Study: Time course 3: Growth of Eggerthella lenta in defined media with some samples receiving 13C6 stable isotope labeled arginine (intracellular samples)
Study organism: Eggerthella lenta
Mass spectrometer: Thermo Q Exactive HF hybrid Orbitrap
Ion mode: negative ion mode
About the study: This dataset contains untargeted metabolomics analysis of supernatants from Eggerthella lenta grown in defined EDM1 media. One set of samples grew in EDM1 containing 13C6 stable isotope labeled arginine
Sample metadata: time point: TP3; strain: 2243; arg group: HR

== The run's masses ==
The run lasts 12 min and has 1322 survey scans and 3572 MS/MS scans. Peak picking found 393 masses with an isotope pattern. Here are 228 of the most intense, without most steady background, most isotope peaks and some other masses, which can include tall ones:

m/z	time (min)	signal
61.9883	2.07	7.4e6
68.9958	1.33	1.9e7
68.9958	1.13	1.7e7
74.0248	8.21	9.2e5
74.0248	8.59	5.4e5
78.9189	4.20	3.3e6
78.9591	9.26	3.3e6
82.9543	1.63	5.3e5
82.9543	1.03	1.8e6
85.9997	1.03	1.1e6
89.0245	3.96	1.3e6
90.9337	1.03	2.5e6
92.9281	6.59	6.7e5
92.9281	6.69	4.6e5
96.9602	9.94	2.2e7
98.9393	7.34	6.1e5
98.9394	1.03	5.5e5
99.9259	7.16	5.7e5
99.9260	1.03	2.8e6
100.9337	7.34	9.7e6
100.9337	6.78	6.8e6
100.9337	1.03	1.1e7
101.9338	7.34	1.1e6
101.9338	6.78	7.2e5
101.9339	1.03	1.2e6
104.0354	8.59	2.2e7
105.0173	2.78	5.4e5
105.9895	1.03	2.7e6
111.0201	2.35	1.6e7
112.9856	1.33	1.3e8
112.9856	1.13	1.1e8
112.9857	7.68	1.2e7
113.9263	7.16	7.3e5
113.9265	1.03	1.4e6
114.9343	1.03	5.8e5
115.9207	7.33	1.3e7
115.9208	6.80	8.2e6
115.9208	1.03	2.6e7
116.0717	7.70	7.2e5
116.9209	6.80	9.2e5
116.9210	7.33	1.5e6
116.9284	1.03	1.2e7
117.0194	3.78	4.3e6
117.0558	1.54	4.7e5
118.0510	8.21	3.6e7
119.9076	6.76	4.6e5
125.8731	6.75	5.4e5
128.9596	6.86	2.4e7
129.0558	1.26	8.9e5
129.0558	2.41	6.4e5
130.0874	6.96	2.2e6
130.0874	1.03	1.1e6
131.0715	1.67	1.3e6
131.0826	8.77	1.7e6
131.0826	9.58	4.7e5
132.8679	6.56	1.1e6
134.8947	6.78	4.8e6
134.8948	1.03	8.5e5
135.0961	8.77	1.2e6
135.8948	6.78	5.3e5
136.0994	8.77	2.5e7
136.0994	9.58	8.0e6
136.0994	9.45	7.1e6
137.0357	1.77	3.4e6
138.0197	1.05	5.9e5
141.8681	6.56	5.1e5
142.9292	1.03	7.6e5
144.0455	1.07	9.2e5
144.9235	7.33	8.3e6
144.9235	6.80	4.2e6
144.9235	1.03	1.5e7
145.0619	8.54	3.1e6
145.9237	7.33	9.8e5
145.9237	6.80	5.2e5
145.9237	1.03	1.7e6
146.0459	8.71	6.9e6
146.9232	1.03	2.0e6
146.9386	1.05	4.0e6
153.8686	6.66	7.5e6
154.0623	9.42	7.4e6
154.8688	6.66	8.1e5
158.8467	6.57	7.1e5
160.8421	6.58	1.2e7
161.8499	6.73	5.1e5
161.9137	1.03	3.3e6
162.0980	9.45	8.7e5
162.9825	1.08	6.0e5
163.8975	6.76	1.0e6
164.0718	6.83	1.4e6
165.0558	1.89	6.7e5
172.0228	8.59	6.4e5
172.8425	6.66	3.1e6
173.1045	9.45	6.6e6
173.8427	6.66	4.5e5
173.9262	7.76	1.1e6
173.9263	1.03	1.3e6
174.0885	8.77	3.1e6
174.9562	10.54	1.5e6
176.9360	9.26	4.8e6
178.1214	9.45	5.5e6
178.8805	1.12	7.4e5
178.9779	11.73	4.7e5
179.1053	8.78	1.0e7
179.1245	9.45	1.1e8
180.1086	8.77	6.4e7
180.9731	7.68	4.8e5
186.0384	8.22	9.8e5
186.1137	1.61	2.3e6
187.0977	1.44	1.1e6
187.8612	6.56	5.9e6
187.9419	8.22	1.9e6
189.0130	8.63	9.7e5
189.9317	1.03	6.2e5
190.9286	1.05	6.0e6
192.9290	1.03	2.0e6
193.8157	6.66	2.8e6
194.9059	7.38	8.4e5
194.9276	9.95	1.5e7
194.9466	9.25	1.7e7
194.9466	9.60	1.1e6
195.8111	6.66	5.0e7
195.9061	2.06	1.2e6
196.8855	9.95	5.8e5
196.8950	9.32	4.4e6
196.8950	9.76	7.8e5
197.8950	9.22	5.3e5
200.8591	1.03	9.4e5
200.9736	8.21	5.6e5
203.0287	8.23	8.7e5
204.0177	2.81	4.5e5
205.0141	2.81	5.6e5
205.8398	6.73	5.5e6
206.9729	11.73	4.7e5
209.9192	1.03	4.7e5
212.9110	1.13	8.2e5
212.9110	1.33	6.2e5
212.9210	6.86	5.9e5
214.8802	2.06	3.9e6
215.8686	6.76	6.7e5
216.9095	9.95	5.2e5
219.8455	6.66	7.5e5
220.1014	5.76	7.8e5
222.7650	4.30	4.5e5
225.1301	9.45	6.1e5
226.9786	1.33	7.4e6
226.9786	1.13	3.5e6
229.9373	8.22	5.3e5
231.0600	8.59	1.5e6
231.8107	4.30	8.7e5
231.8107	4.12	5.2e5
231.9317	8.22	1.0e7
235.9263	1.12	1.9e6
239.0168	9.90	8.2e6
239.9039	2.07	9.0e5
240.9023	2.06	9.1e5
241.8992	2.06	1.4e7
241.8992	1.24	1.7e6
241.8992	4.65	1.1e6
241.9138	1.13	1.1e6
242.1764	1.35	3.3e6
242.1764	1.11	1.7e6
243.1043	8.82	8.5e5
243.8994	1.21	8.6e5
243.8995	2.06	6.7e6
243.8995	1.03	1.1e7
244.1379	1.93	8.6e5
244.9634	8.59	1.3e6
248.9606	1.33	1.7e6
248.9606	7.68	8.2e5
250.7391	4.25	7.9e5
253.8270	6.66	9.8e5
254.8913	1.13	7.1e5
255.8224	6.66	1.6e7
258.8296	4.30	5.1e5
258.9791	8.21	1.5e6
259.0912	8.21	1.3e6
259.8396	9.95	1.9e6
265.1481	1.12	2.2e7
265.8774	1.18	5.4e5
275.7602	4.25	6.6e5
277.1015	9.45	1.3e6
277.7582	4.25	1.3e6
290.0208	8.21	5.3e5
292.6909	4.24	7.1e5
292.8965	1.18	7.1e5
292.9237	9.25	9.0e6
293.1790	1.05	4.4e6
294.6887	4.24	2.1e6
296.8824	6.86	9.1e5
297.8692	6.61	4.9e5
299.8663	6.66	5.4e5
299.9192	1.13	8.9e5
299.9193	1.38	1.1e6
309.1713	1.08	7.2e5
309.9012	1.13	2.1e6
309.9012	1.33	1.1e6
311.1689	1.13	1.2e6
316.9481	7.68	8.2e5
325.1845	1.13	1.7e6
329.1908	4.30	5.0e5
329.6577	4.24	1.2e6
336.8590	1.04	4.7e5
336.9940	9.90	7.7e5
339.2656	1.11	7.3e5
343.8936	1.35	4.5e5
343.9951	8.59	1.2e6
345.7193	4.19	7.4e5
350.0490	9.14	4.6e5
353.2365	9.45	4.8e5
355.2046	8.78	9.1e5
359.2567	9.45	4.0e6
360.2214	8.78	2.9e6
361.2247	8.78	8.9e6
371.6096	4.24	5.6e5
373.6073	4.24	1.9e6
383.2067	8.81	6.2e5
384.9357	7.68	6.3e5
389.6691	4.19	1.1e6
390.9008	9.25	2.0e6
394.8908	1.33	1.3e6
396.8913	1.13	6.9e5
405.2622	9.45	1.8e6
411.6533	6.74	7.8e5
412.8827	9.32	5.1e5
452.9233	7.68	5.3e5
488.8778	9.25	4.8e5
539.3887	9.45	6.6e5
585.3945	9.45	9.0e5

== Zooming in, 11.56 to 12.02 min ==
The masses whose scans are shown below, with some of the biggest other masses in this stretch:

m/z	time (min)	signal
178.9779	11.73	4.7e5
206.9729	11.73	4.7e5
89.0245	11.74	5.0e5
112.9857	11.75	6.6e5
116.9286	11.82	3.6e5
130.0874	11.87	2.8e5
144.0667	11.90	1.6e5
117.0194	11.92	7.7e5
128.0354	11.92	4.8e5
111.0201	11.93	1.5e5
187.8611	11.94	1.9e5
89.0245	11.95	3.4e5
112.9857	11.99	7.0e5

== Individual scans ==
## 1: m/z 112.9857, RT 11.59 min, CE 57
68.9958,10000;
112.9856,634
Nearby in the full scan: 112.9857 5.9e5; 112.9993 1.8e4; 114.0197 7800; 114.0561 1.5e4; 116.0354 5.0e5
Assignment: Tentatively Trifluoroacetic acid, O=C(O)C(F)(F)F or a related isomer (C2HF3O2, [M-H]-). (p = 0.52). Class: Carboxylic acids and derivatives.
Fragment ions:
68.9958: CF3- loss of CO2
112.9856: C2F3O2- precursor
Possible structures for C2HF3O2 [M-H]- (probability):
0.48 Trifluoroacetic acid, O=C(O)C(F)(F)F
0.52 not listed

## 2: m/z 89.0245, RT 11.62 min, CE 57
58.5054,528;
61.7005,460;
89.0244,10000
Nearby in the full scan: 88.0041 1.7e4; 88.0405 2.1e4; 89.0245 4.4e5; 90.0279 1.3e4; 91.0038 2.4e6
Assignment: Ion formula C3H5O3-; adduct and structure open. A better scan would help confirm this.

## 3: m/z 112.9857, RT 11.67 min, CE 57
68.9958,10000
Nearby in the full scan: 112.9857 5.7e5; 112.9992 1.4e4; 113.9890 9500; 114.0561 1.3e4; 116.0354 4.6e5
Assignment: Tentatively Trifluoroacetic acid, O=C(O)C(F)(F)F (C2HF3O2, [M-H]-). (p = 0.53). Class: Carboxylic acids and derivatives.
Fragment ions:
68.9958: CF3- loss of CO2
Possible structures for C2HF3O2 [M-H]- (probability):
0.53 Trifluoroacetic acid, O=C(O)C(F)(F)F
0.05 2,2-difluoro-2-hydroxyacetyl fluoride, O=C(F)C(O)(F)F
0.04 3,3,4-trifluorodioxetane, FC1OOC1(F)F
0.38 not listed

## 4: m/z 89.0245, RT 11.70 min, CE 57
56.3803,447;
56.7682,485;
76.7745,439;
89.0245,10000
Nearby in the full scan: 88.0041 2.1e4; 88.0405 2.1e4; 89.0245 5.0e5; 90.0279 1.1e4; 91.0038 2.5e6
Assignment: Ion formula C3H5O3-; adduct and structure open. A better scan would help confirm this.

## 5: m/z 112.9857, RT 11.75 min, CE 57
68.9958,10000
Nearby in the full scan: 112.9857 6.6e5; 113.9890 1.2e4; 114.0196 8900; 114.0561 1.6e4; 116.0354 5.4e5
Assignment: Tentatively Trifluoroacetic acid, O=C(O)C(F)(F)F or a related isomer (C2HF3O2, [M-H]-). (p = 0.51). Class: Carboxylic acids and derivatives.
Fragment ions:
68.9958: CF3- loss of CO2
Possible structures for C2HF3O2 [M-H]- (probability):
0.48 Trifluoroacetic acid, O=C(O)C(F)(F)F
0.52 not listed

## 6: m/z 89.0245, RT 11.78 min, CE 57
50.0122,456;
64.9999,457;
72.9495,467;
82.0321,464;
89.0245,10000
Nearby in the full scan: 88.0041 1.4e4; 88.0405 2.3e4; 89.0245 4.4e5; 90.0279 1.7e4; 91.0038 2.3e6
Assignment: Tentative composition C3H5O3-. A better scan would help confirm this.

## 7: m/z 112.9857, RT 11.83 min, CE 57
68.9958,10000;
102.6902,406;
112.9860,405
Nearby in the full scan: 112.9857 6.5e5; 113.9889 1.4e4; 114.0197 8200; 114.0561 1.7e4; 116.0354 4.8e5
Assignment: [M-H]- of C2HF3O2, probably Trifluoroacetic acid, O=C(O)C(F)(F)F. (p = 0.72). Class: Carboxylic acids and derivatives. A better scan would help confirm this.
Fragment ions:
68.9958: CF3- loss of CO2
112.9860: C2F3O2- precursor
Possible structures for C2HF3O2 [M-H]- (probability):
0.72 Trifluoroacetic acid, O=C(O)C(F)(F)F
0.03 2,2-difluoro-2-hydroxyacetyl fluoride, O=C(F)C(O)(F)F
0.25 not listed

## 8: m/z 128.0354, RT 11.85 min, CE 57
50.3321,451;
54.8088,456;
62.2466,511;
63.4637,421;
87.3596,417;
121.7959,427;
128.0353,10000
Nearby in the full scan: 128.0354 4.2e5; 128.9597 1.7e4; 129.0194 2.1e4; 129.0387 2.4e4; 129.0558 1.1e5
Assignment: Ion formula C5H6NO3-; adduct and structure open. A better scan would help confirm this.

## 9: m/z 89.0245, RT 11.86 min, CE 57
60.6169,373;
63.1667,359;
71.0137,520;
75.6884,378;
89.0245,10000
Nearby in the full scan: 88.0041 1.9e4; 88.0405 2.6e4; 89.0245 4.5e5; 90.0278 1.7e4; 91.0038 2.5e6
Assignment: Ion formula C3H5O3-; adduct and structure open. A better scan would help confirm this.

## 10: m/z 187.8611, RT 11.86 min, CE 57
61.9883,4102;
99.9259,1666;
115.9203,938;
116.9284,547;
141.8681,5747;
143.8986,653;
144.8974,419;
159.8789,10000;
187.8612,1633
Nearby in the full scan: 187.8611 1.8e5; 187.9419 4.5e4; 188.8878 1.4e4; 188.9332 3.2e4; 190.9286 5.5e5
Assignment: Likely inorganic or metal-containing ion. (p = 0.80)

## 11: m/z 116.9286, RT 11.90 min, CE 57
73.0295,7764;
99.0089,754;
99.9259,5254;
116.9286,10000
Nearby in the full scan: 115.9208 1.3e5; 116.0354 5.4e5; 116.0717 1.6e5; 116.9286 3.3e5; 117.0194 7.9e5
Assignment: Formula: undetermined. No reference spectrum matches. The spectrum may be mixed.

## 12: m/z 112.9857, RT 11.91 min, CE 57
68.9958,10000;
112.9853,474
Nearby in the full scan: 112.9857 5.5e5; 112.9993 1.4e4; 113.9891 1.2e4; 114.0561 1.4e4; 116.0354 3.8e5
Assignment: [M-H]- of C2HF3O2, probably Trifluoroacetic acid, O=C(O)C(F)(F)F. (p = 0.72). Class: Carboxylic acids and derivatives. A better scan would help confirm this.
Fragment ions:
68.9958: CF3- loss of CO2
112.9853: C2F3O2- precursor
Possible structures for C2HF3O2 [M-H]- (probability):
0.72 Trifluoroacetic acid, O=C(O)C(F)(F)F
0.28 not listed

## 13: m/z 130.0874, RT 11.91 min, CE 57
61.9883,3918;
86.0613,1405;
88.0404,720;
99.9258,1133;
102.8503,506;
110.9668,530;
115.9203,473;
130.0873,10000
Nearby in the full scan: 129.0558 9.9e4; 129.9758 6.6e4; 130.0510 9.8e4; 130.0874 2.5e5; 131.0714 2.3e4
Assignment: Ion formula C6H12NO2-; adduct and structure open.

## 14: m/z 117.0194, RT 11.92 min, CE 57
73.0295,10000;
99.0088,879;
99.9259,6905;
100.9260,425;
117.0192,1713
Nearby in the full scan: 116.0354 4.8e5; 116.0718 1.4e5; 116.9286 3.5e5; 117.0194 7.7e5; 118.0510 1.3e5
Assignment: [M-H]- of C4H6O4, probably Succinic acid, O=C(O)CCC(=O)O. (p = 0.75).
Fragment ions:
73.0295: C3H5O2- loss of CO2
99.0088: C4H3O3- loss of H2O
117.0192: C4H5O4- precursor
Possible structures for C4H6O4 [M-H]- (probability):
0.75 Succinic acid, O=C(O)CCC(=O)O
0.25 not listed

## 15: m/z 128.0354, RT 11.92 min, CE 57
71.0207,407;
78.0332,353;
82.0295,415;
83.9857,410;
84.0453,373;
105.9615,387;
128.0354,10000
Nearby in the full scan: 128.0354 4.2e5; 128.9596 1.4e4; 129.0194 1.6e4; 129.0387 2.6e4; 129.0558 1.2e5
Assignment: Ion formula C5H6NO3-; adduct and structure open. (p = 0.94).
Fragment ions:
82.0295: C4H4NO- loss of CH2O2
83.9857: C3O3-•
84.0453: C4H6NO- loss of CO2
128.0354: C5H6NO3- precursor

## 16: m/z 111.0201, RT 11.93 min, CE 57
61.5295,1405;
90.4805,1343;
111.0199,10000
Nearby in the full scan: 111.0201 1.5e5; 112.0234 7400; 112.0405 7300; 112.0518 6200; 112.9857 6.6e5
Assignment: Ion formula C4H3N2O2-; adduct and structure open. A better scan would help confirm this.

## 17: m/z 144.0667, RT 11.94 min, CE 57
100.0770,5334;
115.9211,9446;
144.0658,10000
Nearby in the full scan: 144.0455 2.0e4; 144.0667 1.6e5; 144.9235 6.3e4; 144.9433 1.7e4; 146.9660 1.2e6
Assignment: Tentative composition C6H10NO3-.

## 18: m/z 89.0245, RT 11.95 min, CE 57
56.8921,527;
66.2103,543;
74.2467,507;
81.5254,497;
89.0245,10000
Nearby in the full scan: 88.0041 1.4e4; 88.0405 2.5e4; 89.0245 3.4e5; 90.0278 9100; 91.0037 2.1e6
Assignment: Tentative composition C3H5O3-. A better scan would help confirm this.

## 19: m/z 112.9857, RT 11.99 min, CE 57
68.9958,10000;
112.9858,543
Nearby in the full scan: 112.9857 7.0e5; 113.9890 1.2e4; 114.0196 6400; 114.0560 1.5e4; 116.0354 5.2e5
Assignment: Tentatively Trifluoroacetic acid, O=C(O)C(F)(F)F (C2HF3O2, [M-H]-). (p = 0.61). Class: Carboxylic acids and derivatives. A better scan would help confirm this.
Fragment ions:
68.9958: CF3- loss of CO2
112.9858: C2F3O2- precursor
Possible structures for C2HF3O2 [M-H]- (probability):
0.61 Trifluoroacetic acid, O=C(O)C(F)(F)F
0.06 2,2-difluoro-2-hydroxyacetyl fluoride, O=C(F)C(O)(F)F
0.04 3,3,4-trifluorodioxetane, FC1OOC1(F)F
0.29 not listed

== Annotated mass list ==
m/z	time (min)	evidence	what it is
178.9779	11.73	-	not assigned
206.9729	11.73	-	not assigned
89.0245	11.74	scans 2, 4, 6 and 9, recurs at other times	probably C3H5O3- (perhaps background, or a peak's tail)
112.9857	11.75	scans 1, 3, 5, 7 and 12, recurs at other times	likely Trifluoroacetic acid, C2HF3O2 [M-H]-, usually a lab contaminant (perhaps background, or a peak's tail)
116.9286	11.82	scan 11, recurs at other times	not assigned (perhaps background, or a peak's tail)
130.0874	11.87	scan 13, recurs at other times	probably C6H12NO2- (perhaps background, or a peak's tail)
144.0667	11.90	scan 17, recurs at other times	tentatively C6H10NO3- (perhaps background, or a peak's tail)
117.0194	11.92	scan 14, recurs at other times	likely Succinic acid, C4H6O4 [M-H]- (perhaps background, or a peak's tail)
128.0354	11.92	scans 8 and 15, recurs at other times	probably C5H6NO3- (perhaps background, or a peak's tail)
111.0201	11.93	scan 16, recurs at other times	probably C4H3N2O2- (perhaps background, or a peak's tail)
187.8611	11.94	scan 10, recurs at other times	probably an inorganic or metal-containing ion (perhaps background, or a peak's tail)
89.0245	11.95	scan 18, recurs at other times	tentatively C3H5O3- (perhaps background, or a peak's tail)
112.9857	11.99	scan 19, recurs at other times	tentatively Trifluoroacetic acid, C2HF3O2 [M-H]-, usually a lab contaminant (perhaps background, or a peak's tail)